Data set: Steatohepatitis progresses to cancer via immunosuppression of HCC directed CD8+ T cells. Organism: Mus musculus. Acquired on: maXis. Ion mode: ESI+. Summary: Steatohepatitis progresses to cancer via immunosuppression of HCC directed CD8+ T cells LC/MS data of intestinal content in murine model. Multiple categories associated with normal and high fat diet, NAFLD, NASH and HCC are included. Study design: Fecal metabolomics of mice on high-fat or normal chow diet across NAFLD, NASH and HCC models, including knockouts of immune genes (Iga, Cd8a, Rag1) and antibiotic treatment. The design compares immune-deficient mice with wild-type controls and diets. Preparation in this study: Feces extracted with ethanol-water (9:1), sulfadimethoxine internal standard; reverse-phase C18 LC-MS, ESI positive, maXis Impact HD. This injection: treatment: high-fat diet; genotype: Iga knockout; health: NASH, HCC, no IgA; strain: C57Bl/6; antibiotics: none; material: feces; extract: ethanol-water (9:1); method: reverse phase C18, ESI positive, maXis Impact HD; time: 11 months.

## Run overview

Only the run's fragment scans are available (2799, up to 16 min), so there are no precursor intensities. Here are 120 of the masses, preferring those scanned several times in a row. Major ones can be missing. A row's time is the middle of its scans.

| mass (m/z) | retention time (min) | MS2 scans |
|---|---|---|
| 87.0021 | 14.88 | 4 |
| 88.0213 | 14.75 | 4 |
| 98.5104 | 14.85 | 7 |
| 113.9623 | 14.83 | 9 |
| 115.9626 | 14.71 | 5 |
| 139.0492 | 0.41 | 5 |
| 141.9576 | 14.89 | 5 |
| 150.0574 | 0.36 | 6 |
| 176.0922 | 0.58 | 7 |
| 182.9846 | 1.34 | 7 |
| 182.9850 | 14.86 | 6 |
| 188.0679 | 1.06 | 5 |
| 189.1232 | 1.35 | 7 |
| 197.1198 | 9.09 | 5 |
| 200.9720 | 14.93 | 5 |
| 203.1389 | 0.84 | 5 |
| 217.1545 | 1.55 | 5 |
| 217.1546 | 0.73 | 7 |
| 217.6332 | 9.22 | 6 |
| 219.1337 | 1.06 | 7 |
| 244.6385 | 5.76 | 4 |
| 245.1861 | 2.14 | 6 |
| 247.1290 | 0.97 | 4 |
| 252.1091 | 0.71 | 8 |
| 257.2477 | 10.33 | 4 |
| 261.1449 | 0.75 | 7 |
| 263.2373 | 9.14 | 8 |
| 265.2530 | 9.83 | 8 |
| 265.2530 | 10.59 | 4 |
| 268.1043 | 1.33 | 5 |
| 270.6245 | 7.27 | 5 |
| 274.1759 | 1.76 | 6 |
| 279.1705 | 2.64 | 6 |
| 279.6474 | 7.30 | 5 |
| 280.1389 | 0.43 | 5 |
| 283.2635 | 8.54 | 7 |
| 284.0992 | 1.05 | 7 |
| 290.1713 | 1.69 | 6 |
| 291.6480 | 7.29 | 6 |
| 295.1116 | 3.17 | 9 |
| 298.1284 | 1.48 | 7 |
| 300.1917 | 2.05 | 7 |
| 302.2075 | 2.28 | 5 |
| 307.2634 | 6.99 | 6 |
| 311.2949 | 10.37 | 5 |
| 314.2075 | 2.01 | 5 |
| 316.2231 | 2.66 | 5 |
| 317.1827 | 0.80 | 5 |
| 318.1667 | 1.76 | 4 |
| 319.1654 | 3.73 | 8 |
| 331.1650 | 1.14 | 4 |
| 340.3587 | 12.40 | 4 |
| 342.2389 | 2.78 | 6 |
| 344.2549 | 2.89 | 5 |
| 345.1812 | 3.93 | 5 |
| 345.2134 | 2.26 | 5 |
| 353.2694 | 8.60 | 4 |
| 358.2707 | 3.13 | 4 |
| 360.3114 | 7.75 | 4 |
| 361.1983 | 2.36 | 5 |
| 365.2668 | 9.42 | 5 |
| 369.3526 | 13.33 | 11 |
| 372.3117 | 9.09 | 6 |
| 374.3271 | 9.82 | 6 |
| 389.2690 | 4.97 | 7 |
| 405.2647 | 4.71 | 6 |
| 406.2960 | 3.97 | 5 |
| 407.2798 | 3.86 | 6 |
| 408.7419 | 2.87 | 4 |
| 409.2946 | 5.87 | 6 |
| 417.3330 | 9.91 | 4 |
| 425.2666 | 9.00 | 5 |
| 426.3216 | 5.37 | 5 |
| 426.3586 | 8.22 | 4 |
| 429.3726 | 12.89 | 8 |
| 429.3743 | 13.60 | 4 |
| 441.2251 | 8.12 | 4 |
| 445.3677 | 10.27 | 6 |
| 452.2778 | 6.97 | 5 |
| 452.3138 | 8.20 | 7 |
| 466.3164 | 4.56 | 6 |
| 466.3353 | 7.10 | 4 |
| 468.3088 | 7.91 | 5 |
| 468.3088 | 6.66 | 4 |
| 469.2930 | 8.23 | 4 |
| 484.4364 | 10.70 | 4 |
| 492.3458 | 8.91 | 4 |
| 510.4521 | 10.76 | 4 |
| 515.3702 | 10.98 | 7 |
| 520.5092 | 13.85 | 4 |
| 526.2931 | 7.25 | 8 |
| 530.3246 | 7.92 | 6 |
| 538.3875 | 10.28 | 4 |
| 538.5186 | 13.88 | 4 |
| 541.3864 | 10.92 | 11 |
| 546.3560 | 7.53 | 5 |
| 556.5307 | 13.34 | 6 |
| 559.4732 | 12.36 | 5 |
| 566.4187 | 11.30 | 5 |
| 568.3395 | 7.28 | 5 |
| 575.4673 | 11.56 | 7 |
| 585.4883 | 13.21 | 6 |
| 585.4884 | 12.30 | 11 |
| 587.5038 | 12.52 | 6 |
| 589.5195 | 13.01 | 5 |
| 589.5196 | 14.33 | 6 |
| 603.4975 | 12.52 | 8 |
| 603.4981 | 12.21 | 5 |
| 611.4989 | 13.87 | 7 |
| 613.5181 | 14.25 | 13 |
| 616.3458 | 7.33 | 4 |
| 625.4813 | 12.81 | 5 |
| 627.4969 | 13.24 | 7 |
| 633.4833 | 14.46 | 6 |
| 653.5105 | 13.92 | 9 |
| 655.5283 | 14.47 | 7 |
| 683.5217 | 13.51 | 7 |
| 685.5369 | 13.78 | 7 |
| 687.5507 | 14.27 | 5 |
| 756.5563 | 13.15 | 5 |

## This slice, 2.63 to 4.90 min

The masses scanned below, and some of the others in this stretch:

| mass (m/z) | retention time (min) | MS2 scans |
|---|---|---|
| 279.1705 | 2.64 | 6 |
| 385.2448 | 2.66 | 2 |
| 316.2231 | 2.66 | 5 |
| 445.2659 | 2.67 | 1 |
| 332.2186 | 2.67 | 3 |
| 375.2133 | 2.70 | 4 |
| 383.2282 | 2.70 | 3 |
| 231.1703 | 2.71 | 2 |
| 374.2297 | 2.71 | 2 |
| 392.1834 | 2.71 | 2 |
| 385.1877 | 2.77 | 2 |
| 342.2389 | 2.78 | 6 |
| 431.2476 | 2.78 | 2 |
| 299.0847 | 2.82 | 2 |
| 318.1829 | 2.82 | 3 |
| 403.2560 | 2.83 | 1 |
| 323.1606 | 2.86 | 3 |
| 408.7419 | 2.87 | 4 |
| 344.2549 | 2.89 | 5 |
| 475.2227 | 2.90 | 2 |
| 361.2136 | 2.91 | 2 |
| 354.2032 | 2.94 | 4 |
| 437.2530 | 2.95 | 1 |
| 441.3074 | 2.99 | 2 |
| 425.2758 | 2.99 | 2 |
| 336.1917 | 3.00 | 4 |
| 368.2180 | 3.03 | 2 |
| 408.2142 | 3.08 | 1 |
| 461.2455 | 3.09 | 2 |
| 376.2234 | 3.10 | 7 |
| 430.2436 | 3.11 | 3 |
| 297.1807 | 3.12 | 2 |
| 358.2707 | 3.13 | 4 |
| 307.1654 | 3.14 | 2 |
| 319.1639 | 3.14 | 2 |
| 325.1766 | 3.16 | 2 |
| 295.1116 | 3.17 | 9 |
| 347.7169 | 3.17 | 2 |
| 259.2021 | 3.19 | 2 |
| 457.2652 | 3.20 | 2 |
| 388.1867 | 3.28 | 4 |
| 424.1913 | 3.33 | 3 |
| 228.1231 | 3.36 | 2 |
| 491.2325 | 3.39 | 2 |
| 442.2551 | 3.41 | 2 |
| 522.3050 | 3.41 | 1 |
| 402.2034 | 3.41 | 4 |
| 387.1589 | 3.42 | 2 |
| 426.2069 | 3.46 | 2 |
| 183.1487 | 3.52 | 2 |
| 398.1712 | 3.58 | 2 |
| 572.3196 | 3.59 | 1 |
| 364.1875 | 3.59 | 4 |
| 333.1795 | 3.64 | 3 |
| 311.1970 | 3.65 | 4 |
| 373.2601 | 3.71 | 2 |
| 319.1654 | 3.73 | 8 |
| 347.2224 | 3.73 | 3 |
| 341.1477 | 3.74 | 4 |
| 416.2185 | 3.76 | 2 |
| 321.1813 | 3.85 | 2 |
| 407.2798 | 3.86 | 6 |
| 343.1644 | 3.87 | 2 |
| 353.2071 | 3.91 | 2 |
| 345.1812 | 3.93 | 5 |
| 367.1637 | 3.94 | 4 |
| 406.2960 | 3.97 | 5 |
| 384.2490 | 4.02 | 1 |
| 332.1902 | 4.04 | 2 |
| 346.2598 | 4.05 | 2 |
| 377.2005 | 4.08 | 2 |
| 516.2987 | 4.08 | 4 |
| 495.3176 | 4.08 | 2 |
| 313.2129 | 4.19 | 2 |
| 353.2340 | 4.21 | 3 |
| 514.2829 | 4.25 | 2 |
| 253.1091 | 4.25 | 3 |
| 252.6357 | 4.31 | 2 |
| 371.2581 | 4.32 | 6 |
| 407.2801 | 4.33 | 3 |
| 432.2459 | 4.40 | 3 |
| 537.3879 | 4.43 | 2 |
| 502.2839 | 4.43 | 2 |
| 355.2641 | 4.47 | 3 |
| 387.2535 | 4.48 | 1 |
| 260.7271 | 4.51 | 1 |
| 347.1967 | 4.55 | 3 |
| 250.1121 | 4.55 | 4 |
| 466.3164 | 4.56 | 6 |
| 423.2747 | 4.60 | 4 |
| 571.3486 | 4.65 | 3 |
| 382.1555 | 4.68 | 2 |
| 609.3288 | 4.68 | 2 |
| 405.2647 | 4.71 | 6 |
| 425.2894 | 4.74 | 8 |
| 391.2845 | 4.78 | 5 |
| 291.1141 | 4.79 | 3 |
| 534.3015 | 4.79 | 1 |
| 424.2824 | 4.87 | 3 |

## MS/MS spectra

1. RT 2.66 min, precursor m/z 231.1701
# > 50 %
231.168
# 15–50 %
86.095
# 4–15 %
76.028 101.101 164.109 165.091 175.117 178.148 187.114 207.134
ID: Composition C11H23N2O3+; not identified further. A better scan would help confirm this.

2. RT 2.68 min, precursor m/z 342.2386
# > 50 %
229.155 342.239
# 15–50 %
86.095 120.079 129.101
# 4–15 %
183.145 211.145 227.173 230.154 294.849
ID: Tentatively diprotin A, CCC(C)C(N)C(=O)N1CCCC1C(=O)NC(C(=O)O)C(C)CC or a related isomer (C17H31N3O4, [M+H]+). A better scan would help confirm this.
Structure candidates for C17H31N3O4 [M+H]+, most likely first: diprotin A, CCC(C)C(N)C(=O)N1CCCC1C(=O)NC(C(=O)O)C(C)CC, p=29%; Leu-Pro-Ile, CCC(C)C(NC(=O)C1CCCN1C(=O)C(N)CC(C)C)C(=O)O, p=4%; Ile-Pro-Leu, CCC(C)C(N)C(=O)N1CCCC1C(=O)NC(CC(C)C)C(=O)O, p=3%; not listed, p=64%
Peak assignments: 211.145: C11H19N2O2+ loss of C6H13NO2; 229.155: C11H21N2O3+ loss of C6H11NO; 342.239: precursor

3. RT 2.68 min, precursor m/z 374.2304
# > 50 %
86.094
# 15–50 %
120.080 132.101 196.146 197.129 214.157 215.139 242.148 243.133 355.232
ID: Tentative composition C17H32N3O6+. A better scan would help confirm this.

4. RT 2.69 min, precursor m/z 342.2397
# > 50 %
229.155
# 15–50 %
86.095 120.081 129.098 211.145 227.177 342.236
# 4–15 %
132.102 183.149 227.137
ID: Ion C17H32N3O4+, likely [M+H]+ of C17H31N3O4; structure open. A better scan would help confirm this.
Peak assignments: 120.081: C8H10N+; 132.102: C6H14NO2+; 183.149: C10H19N2O+ loss of C7H13NO3; 227.137: C11H19N2O3+ loss of C6H13NO; 229.155: C11H21N2O3+ loss of C6H11NO; 342.236: precursor

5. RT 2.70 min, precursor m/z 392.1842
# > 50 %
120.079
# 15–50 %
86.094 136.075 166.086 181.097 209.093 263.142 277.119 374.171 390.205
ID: Tentative composition C19H26N3O6+. A better scan would help confirm this.

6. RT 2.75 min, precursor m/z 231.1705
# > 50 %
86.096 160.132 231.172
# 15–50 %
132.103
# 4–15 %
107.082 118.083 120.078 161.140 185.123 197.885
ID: Fragments with one fitting formula: 161.140 C6H17N4O+, 86.096 C5H12N+. Possible markers: 86.096 (leucine or isoleucine immonium).

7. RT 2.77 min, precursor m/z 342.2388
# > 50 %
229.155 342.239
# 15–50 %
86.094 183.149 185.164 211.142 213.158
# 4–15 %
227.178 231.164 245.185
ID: Tentatively diprotin A, CCC(C)C(N)C(=O)N1CCCC1C(=O)NC(C(=O)O)C(C)CC or a related isomer (C17H31N3O4, [M+H]+).
Structure candidates for C17H31N3O4 [M+H]+, most likely first: diprotin A, CCC(C)C(N)C(=O)N1CCCC1C(=O)NC(C(=O)O)C(C)CC, p=15%; not listed, p=85%
Peak assignments: 183.149: C10H19N2O+ loss of C7H13NO3; 185.164: C10H21N2O+ loss of C7H11NO3; 213.158: C11H21N2O2+ loss of C6H11NO2; 229.155: C11H21N2O3+ loss of C6H11NO; 245.185: C12H25N2O3+ loss of C5H7NO; 342.239: precursor

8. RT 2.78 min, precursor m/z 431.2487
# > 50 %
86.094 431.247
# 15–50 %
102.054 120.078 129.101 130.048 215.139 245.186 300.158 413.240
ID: Ion C19H35N4O7+, likely [M+H]+ of C19H34N4O7; structure open. A better scan would help confirm this.
Peak assignments: 102.054: C4H8NO2+; 129.101: C6H13N2O+; 215.139: C10H19N2O3+; 245.186: C12H25N2O3+ loss of C7H10N2O4; 300.158: C18H22NO3+; 413.240: C19H33N4O6+ loss of H2O; 431.247: precursor

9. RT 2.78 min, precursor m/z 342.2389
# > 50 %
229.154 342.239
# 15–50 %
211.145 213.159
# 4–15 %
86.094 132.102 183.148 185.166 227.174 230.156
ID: Ion C17H32N3O4+, likely [M+H]+ of C17H31N3O4; structure open. A better scan would help confirm this.
Structure candidates for C17H31N3O4 [M+H]+, most likely first: diprotin A, CCC(C)C(N)C(=O)N1CCCC1C(=O)NC(C(=O)O)C(C)CC, p=13%; Leu-Pro-Ile, CCC(C)C(NC(=O)C1CCCN1C(=O)C(N)CC(C)C)C(=O)O, p=3%; not listed, p=84%
Peak assignments: 132.102: C6H14NO2+; 183.148: C10H19N2O+ loss of C7H13NO3; 213.159: C11H21N2O2+ loss of C6H11NO2; 227.174: C12H23N2O2+ loss of C5H9NO2; 229.154: C11H21N2O3+ loss of C6H11NO; 342.239: precursor

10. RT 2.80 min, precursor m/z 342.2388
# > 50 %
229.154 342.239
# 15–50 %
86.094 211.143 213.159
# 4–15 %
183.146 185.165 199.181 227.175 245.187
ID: Tentatively diprotin A, CCC(C)C(N)C(=O)N1CCCC1C(=O)NC(C(=O)O)C(C)CC or a related isomer (C17H31N3O4, [M+H]+).
Structure candidates for C17H31N3O4 [M+H]+, most likely first: diprotin A, CCC(C)C(N)C(=O)N1CCCC1C(=O)NC(C(=O)O)C(C)CC, p=15%; not listed, p=85%
Peak assignments: 185.165: C10H21N2O+ loss of C7H11NO3; 199.181: C11H23N2O+ loss of C6H9NO3; 211.143: C11H19N2O2+ loss of C6H13NO2; 213.159: C11H21N2O2+ loss of C6H11NO2; 227.175: C12H23N2O2+ loss of C5H9NO2; 229.154: C11H21N2O3+ loss of C6H11NO; 342.239: precursor

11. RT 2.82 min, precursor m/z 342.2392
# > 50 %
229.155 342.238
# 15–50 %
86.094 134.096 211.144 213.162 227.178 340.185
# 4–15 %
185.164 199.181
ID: Tentatively diprotin A, CCC(C)C(N)C(=O)N1CCCC1C(=O)NC(C(=O)O)C(C)CC or a related isomer (C17H31N3O4, [M+H]+).
Structure candidates for C17H31N3O4 [M+H]+, most likely first: diprotin A, CCC(C)C(N)C(=O)N1CCCC1C(=O)NC(C(=O)O)C(C)CC, p=15%; not listed, p=85%
Peak assignments: 134.096: C9H12N+; 185.164: C10H21N2O+ loss of C7H11NO3; 199.181: C11H23N2O+ loss of C6H9NO3; 211.144: C11H19N2O2+ loss of C6H13NO2; 229.155: C14H19N3+•; 342.238: precursor

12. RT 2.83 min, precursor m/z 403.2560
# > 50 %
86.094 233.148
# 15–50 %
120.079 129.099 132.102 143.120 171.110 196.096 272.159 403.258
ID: Tentative composition C18H35N4O6+. A better scan would help confirm this.

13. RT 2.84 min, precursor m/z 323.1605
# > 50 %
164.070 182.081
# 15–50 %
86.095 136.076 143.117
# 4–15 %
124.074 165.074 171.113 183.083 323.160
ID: Tentative composition C16H23N2O5+.
Peak assignments: 124.074: C7H10NO+ loss of C9H13NO4; 136.076: C8H10NO+ loss of C8H13NO4; 143.117: C7H15N2O+ loss of C9H8O4; 164.070: C9H10NO2+ loss of C7H13NO3; 171.113: C8H15N2O2+ loss of C8H8O3; 182.081: C9H12NO3+ loss of C7H11NO2; 323.160: precursor

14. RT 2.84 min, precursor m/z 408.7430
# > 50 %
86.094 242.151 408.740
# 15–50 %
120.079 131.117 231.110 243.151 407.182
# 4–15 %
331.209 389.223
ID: Unknown.

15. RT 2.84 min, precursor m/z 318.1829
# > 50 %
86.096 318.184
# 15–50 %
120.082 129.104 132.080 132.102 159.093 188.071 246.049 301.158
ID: Fragments with one fitting formula: 132.102 C6H14NO2+, 132.080 C9H10N+, 86.096 C5H12N+. Possible markers: 86.096 (leucine or isoleucine immonium).

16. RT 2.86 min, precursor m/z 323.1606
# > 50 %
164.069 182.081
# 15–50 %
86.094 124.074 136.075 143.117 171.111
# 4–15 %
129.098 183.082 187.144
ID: Tentative composition C16H23N2O5+.
Peak assignments: 136.075: C8H10NO+ loss of C8H13NO4; 143.117: C7H15N2O+ loss of C9H8O4; 164.069: C9H10NO2+ loss of C7H13NO3; 171.111: C8H15N2O2+ loss of C8H8O3; 182.081: C9H12NO3+ loss of C7H11NO2; 187.144: C9H19N2O2+ loss of C7H4O3

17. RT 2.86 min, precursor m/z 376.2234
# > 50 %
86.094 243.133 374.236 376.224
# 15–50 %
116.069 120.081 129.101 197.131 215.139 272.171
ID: Ion C20H30N3O4+, likely [M+H]+ of C20H29N3O4; structure open.
Structure candidates for C20H29N3O4 [M+H]+, most likely first: Ile-Phe-Pro, CCC(C)C(N)C(=O)NC(Cc1ccccc1)C(=O)N1CCCC1C(=O)O, p=20%; Leu-Phe-Pro, CC(C)CC(N)C(=O)NC(Cc1ccccc1)C(=O)N1CCCC1C(=O)O, p=19%; Phe-Leu-Pro, CC(C)CC(NC(=O)C(N)Cc1ccccc1)C(=O)N1CCCC1C(=O)O, p=5%; Phe-Ile-Pro, CCC(C)C(NC(=O)C(N)Cc1ccccc1)C(=O)N1CCCC1C(=O)O, p=3%; not listed, p=53%
Peak assignments: 120.081: C8H10N+; 129.101: C6H13N2O+; 197.131: C15H17+ loss of C5H13N3O4; 243.133: C11H19N2O4+ loss of C9H11N; 376.224: precursor

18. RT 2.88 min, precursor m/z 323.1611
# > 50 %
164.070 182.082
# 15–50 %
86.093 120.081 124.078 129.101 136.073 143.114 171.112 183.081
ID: Tentative composition C16H23N2O5+. A better scan would help confirm this.
Peak assignments: 120.081: C8H10N+; 129.101: C6H13N2O+ loss of C10H10O4; 164.070: C9H10NO2+ loss of C7H13NO3; 171.112: C8H15N2O2+ loss of C8H8O3; 183.081: C13H11O+

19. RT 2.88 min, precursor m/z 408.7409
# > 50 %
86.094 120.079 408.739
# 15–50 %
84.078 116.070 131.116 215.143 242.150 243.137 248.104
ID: Fragments with one fitting formula: 116.070 C5H10NO2+.

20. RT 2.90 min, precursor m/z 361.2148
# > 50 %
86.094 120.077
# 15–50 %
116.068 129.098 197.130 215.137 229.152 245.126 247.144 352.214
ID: No confident match or formula.

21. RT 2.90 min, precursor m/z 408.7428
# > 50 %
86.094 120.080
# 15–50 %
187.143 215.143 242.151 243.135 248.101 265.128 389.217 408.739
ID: Fragments with one fitting formula: 120.080 C8H10N+. Possible markers: 120.080 (phenylalanine immonium).

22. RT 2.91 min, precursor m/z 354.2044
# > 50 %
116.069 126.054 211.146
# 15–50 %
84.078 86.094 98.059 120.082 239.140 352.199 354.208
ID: Tentative composition C17H28N3O5+. A better scan would help confirm this.

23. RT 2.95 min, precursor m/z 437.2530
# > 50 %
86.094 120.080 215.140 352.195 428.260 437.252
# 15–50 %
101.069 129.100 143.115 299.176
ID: Fragments with one fitting formula: 120.080 C8H10N+. Possible markers: 120.080 (phenylalanine immonium).

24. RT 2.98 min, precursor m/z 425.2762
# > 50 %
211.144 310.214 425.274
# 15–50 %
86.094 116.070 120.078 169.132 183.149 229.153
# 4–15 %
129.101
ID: Ion C21H37N4O5+, likely [M+H]+ of C21H36N4O5; structure open.
Structure candidates for C21H36N4O5 [M+H]+, most likely first: CC(C)CC(N)C(=O)N1CCCC1C(=O)NC(C(=O)N1CCCC1C(=O)O)C(C)C (in silico), p=9%; CCC(C)C(N)C(=O)N1CCCC1C(=O)NC(C(=O)N1CCCC1C(=O)O)C(C)C (in silico), p=3%; not listed, p=88%
Peak assignments: 116.070: C5H10NO2+; 129.101: C6H13N2O+; 169.132: C9H17N2O+; 183.149: C10H19N2O+; 211.144: C11H19N2O2+; 229.153: C11H21N2O3+ loss of C10H16N2O2; 425.274: precursor

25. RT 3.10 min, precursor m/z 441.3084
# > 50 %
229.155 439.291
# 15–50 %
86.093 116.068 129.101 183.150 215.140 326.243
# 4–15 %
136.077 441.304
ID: Ion C22H41N4O5+, likely [M+H]+ of C22H40N4O5; structure open.
Peak assignments: 129.101: C6H13N2O+; 215.140: C13H17N3+•; 229.155: C11H21N2O3+; 326.243: C17H32N3O3+ loss of C5H9NO2; 441.304: precursor

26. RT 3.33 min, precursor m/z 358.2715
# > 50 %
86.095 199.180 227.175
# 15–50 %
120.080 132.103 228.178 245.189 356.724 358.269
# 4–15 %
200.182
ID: Ion C18H36N3O4+, likely [M+H]+ of C18H35N3O4; structure open.
Structure candidates for C18H35N3O4 [M+H]+, most likely first: Leu-leu-leu, CC(C)CC(N)C(=O)NC(CC(C)C)C(=O)NC(CC(C)C)C(=O)O, p=14%; Ile-Ile-Ile, CCC(C)C(N)C(=O)NC(C(=O)NC(C(=O)O)C(C)CC)C(C)CC, p=4%; Ile-Leu-Leu, CCC(C)C(N)C(=O)NC(CC(C)C)C(=O)NC(CC(C)C)C(=O)O, p=3%; Leu-Ile-Leu, CCC(C)C(NC(=O)C(N)CC(C)C)C(=O)NC(CC(C)C)C(=O)O, p=3%; not listed, p=76%
Peak assignments: 86.095: C5H12N+; 120.080: C8H10N+; 199.180: C11H23N2O+ loss of C7H13NO3; 227.175: C12H23N2O2+ loss of C6H13NO2; 245.189: C17H25O+; 358.269: precursor

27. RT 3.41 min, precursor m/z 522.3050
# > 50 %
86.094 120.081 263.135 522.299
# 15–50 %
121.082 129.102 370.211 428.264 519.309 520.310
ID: Fragments with one fitting formula: 120.081 C8H10N+. Possible markers: 120.081 (phenylalanine immonium).

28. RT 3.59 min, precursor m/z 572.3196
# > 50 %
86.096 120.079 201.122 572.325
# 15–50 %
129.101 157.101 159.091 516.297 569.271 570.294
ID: Fragments with one fitting formula: 159.091 C10H11N2+, 157.101 C12H13+, 86.096 C5H12N+. Possible markers: 159.091 (tryptophan immonium), 86.096 (leucine or isoleucine immonium).

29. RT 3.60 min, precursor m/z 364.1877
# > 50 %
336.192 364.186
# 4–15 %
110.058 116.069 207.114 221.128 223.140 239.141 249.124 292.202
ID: Composition C18H26N3O5+; not identified further.
Peak assignments: 221.128: C12H17N2O2+ loss of C6H9NO3; 239.141: C15H17N3+•; 249.124: C13H17N2O3+ loss of C5H9NO2; 292.202: C16H26N3O2+ loss of C2O3; 336.192: C17H26N3O4+ loss of CO; 364.186: precursor

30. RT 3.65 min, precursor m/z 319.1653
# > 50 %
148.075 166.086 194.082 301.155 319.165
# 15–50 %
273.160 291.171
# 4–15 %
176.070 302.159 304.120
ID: Ion C17H23N2O4+, likely [M+H]+ of C17H22N2O4; structure open.
Peak assignments: 148.075: C9H10NO+ loss of C8H13NO3; 166.086: C9H12NO2+ loss of C8H11NO2; 176.070: C10H10NO2+ loss of C7H13NO2; 273.160: C16H21N2O2+ loss of CH2O2; 291.171: C16H23N2O3+ loss of CO; 301.155: C17H21N2O3+ loss of H2O; 319.165: precursor

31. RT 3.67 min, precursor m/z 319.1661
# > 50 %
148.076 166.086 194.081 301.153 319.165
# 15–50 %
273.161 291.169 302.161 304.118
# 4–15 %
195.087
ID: Ion C17H23N2O4+, likely [M+H]+ of C17H22N2O4; structure open.
Peak assignments: 148.076: C9H10NO+ loss of C8H13NO3; 166.086: C9H12NO2+ loss of C8H11NO2; 194.081: C10H12NO3+ loss of C7H11NO; 291.169: C16H23N2O3+ loss of CO; 301.153: C17H21N2O3+ loss of H2O; 302.161: C17H22N2O3+•; 319.165: precursor

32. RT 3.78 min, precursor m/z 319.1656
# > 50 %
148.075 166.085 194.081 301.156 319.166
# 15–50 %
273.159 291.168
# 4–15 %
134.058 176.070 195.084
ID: Ion C17H23N2O4+, likely [M+H]+ of C17H22N2O4; structure open.
Peak assignments: 148.075: C9H10NO+ loss of C8H13NO3; 166.085: C9H12NO2+ loss of C8H11NO2; 176.070: C10H10NO2+ loss of C7H13NO2; 194.081: C10H12NO3+ loss of C7H11NO; 273.159: C16H21N2O2+ loss of CH2O2; 319.166: precursor

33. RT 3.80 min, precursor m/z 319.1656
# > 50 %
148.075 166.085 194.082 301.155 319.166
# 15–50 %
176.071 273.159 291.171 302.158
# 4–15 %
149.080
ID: Ion C17H23N2O4+, likely [M+H]+ of C17H22N2O4; structure open.
Peak assignments: 148.075: C9H10NO+ loss of C8H13NO3; 166.085: C9H12NO2+ loss of C8H11NO2; 176.071: C10H10NO2+ loss of C7H13NO2; 273.159: C16H21N2O2+ loss of CH2O2; 301.155: C17H21N2O3+ loss of H2O; 319.166: precursor

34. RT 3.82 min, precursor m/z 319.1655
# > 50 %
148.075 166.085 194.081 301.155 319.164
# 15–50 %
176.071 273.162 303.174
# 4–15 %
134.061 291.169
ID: Ion C17H23N2O4+, likely [M+H]+ of C17H22N2O4; structure open.
Peak assignments: 148.075: C9H10NO+ loss of C8H13NO3; 166.085: C9H12NO2+ loss of C8H11NO2; 176.071: C10H10NO2+ loss of C7H13NO2; 194.081: C10H12NO3+ loss of C7H11NO; 291.169: C16H23N2O3+ loss of CO; 301.155: C17H21N2O3+ loss of H2O; 319.164: precursor

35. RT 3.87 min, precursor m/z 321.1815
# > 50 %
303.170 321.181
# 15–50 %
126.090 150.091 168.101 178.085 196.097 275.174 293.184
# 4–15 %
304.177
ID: Ion C17H25N2O4+, likely [M+H]+ of C17H24N2O4; structure open.
Peak assignments: 126.090: C7H12NO+ loss of C10H13NO3; 150.091: C9H12NO+ loss of C8H13NO3; 168.101: C9H14NO2+ loss of C8H11NO2; 178.085: C10H12NO2+ loss of C7H13NO2; 196.097: C10H14NO3+ loss of C7H11NO; 275.174: C16H23N2O2+ loss of CH2O2; 293.184: C16H25N2O3+ loss of CO; 303.170: C17H23N2O3+ loss of H2O; 304.177: C17H24N2O3+•; 321.181: precursor

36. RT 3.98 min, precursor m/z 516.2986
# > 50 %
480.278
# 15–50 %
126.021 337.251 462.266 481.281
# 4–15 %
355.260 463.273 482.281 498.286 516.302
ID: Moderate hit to taurohyocholic acid, C12CCC3(C)C(C(C)CCC(=O)NCCS(=O)(=O)O)CCC3C1C(O)C(O)C1CC(O)CCC12C; C26H45NO7S as [M+H]+. The formula is firmer than the structure.
Peak assignments: 126.021: C2H8NO3S+; 337.251: C24H33O+; 462.266: C26H40NO4S+ loss of 3 H2O; 480.278: C26H42NO5S+ loss of 2 H2O; 498.286: C26H44NO6S+ loss of H2O; 516.302: precursor

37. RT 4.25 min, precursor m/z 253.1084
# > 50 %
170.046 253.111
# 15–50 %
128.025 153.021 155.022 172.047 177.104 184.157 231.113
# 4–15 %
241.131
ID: Unassigned.

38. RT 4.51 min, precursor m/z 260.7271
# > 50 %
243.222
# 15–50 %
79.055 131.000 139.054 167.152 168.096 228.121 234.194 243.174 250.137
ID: Not annotated.

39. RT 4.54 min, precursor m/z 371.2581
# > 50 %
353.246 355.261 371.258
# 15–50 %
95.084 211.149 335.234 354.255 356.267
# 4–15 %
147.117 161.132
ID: Composition C24H35O3+; not identified further.
Peak assignments: 147.117: C11H15+; 161.132: C12H17+; 335.234: C24H31O+ loss of 2 H2O; 353.246: C24H33O2+ loss of H2O; 354.255: C24H34O2+•; 371.258: precursor

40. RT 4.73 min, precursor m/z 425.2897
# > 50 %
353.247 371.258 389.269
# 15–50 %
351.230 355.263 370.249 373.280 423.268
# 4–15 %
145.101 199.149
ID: Composition C24H41O6+; not identified further.
Peak assignments: 145.101: C11H13+; 353.247: C24H33O2+; 370.249: C24H34O3+•; 371.258: C24H35O3+ loss of 3 H2O; 389.269: C24H37O4+ loss of 2 H2O

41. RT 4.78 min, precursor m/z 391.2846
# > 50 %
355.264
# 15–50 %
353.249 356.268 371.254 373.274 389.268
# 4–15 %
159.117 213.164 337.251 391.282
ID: Composition C24H39O4+; not identified further. Likely class: Steroids and steroid derivatives.
Peak assignments: 159.117: C12H15+; 213.164: C16H21+ loss of C8H18O4; 337.251: C24H33O+ loss of 3 H2O; 355.264: C24H35O2+ loss of 2 H2O; 373.274: C24H37O3+ loss of H2O; 391.282: precursor

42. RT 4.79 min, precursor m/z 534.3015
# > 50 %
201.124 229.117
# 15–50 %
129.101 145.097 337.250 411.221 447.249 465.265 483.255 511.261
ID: Fragments with one fitting formula: 145.097 C6H13N2O2+.

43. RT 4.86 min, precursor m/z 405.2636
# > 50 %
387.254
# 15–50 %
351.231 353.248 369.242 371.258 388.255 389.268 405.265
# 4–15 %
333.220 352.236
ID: Composition C24H37O5+; not identified further.
Peak assignments: 333.220: C24H29O+; 351.231: C24H31O2+ loss of 3 H2O; 369.242: C24H33O3+ loss of 2 H2O; 387.254: C24H35O4+ loss of H2O; 405.265: precursor

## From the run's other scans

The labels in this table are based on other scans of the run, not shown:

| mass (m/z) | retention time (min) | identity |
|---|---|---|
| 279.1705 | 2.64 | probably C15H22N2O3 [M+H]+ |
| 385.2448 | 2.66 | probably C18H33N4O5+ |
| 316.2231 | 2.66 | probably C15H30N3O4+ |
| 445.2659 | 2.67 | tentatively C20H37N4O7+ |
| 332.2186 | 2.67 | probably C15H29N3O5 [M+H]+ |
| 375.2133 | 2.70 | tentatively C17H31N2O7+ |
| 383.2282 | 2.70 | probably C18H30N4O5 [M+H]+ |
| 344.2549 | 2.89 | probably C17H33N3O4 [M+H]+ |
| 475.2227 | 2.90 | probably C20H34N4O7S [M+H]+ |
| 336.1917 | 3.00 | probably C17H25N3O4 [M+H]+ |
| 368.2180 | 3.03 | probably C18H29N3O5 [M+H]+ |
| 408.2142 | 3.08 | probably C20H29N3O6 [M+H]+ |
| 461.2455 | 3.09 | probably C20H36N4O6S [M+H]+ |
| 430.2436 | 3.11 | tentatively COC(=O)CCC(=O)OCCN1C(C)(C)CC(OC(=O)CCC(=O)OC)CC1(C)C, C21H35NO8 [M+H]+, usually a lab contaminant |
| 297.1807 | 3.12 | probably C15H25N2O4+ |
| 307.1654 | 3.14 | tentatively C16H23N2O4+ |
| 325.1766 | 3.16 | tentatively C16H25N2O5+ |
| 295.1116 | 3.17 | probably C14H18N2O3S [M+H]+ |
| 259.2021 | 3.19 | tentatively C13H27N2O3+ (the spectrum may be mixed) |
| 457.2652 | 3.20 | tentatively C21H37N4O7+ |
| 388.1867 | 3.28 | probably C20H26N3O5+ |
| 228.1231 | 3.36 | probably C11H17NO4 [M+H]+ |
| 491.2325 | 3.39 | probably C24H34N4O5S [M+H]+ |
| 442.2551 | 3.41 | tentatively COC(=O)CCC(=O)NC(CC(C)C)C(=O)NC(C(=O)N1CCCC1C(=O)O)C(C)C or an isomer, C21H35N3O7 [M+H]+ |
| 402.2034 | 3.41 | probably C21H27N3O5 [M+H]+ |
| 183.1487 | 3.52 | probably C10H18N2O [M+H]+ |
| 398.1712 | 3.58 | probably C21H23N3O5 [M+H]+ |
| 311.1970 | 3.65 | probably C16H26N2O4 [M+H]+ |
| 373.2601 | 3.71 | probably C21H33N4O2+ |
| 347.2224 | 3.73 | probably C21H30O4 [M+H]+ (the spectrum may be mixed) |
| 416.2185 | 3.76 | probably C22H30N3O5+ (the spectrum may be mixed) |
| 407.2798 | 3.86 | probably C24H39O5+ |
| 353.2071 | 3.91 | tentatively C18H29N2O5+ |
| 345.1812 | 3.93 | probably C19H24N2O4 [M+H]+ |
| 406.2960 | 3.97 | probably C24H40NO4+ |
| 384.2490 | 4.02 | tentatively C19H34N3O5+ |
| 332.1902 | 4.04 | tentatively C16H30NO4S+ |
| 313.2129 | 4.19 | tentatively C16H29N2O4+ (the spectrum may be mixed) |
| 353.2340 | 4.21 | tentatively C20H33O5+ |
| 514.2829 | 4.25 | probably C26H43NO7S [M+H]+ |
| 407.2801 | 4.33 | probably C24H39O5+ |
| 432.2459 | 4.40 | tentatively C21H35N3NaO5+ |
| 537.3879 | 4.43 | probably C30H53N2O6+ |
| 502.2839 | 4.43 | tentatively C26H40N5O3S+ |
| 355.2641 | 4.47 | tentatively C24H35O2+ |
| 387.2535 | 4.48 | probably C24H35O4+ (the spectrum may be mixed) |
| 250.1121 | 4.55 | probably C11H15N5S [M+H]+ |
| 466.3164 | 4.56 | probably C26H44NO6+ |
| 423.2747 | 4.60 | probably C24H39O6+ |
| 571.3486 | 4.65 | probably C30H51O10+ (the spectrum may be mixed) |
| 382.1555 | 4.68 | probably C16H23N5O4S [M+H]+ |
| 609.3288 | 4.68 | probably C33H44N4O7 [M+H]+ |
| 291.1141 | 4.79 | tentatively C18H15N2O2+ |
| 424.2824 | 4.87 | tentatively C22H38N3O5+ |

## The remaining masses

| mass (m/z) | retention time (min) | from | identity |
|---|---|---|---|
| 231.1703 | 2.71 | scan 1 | probably C11H23N2O3+ |
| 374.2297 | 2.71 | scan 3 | tentatively C17H32N3O6+ |
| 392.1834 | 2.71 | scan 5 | tentatively C19H26N3O6+ |
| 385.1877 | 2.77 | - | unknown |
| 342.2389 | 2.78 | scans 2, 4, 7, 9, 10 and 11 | tentatively diprotin A or an isomer, C17H31N3O4 [M+H]+ |
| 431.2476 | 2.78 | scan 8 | probably C19H34N4O7 [M+H]+ |
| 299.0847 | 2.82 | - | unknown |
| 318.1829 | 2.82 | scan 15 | unknown |
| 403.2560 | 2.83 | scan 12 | tentatively C18H35N4O6+ |
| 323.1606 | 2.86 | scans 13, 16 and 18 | tentatively C16H23N2O5+ |
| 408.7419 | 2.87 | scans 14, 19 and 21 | unknown |
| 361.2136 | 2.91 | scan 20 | unknown |
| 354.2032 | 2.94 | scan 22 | tentatively C17H28N3O5+ |
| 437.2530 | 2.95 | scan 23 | unknown |
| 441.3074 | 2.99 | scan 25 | probably C22H40N4O5 [M+H]+ |
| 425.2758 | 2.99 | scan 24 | probably C21H36N4O5 [M+H]+ |
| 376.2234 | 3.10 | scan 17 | probably C20H29N3O4 [M+H]+ |
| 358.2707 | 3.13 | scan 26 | probably C18H35N3O4 [M+H]+ |
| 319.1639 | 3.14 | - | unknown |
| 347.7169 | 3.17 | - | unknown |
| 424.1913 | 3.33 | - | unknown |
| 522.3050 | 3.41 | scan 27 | unknown |
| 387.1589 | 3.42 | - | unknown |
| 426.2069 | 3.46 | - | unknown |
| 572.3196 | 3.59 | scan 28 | unknown |
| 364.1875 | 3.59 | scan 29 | C18H26N3O5+ |
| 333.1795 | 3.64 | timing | probably [M+Na]+ of the molecule that gives 311.1970 (C16H26N2O4) |
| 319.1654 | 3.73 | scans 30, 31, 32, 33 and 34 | probably C17H22N2O4 [M+H]+ |
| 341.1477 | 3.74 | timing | probably [M+Na]+ of the molecule that gives 319.1654 (C17H22N2O4) |
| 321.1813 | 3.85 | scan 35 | probably C17H24N2O4 [M+H]+ |
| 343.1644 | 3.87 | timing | probably [M+Na]+ of the molecule that gives 321.1813 (C17H24N2O4) |
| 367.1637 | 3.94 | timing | probably [M+Na]+ of the molecule that gives 345.1812 (C19H24N2O4) |
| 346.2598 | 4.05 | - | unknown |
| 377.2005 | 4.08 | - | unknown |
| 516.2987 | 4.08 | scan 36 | tentatively taurohyocholic acid or an isomer, C26H45NO7S [M+H]+ |
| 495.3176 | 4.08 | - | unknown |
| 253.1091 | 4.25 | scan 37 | unknown |
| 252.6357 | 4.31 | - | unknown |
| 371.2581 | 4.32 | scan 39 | C24H35O3+ |
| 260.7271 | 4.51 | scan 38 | unknown |
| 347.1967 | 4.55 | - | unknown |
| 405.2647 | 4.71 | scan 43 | C24H37O5+ |
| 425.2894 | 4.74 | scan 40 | C24H41O6+ |
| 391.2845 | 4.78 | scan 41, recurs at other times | C24H39O4+ (perhaps background, or a peak's tail) |
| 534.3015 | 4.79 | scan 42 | unknown |

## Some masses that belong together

- At 3.65 min, 2 masses probably come from one molecule, C16H26N2O4: 311.1970 [M+H]+ and 333.1795 [M+Na]+.
- At 3.73 min, 2 masses probably come from one molecule, C17H22N2O4: 319.1654 [M+H]+ and 341.1477 [M+Na]+.
- At 3.85 min, 2 masses probably come from one molecule, C17H24N2O4: 321.1813 [M+H]+ and 343.1644 [M+Na]+.
- At 3.93 min, 2 masses probably come from one molecule, C19H24N2O4: 345.1812 [M+H]+ and 367.1637 [M+Na]+.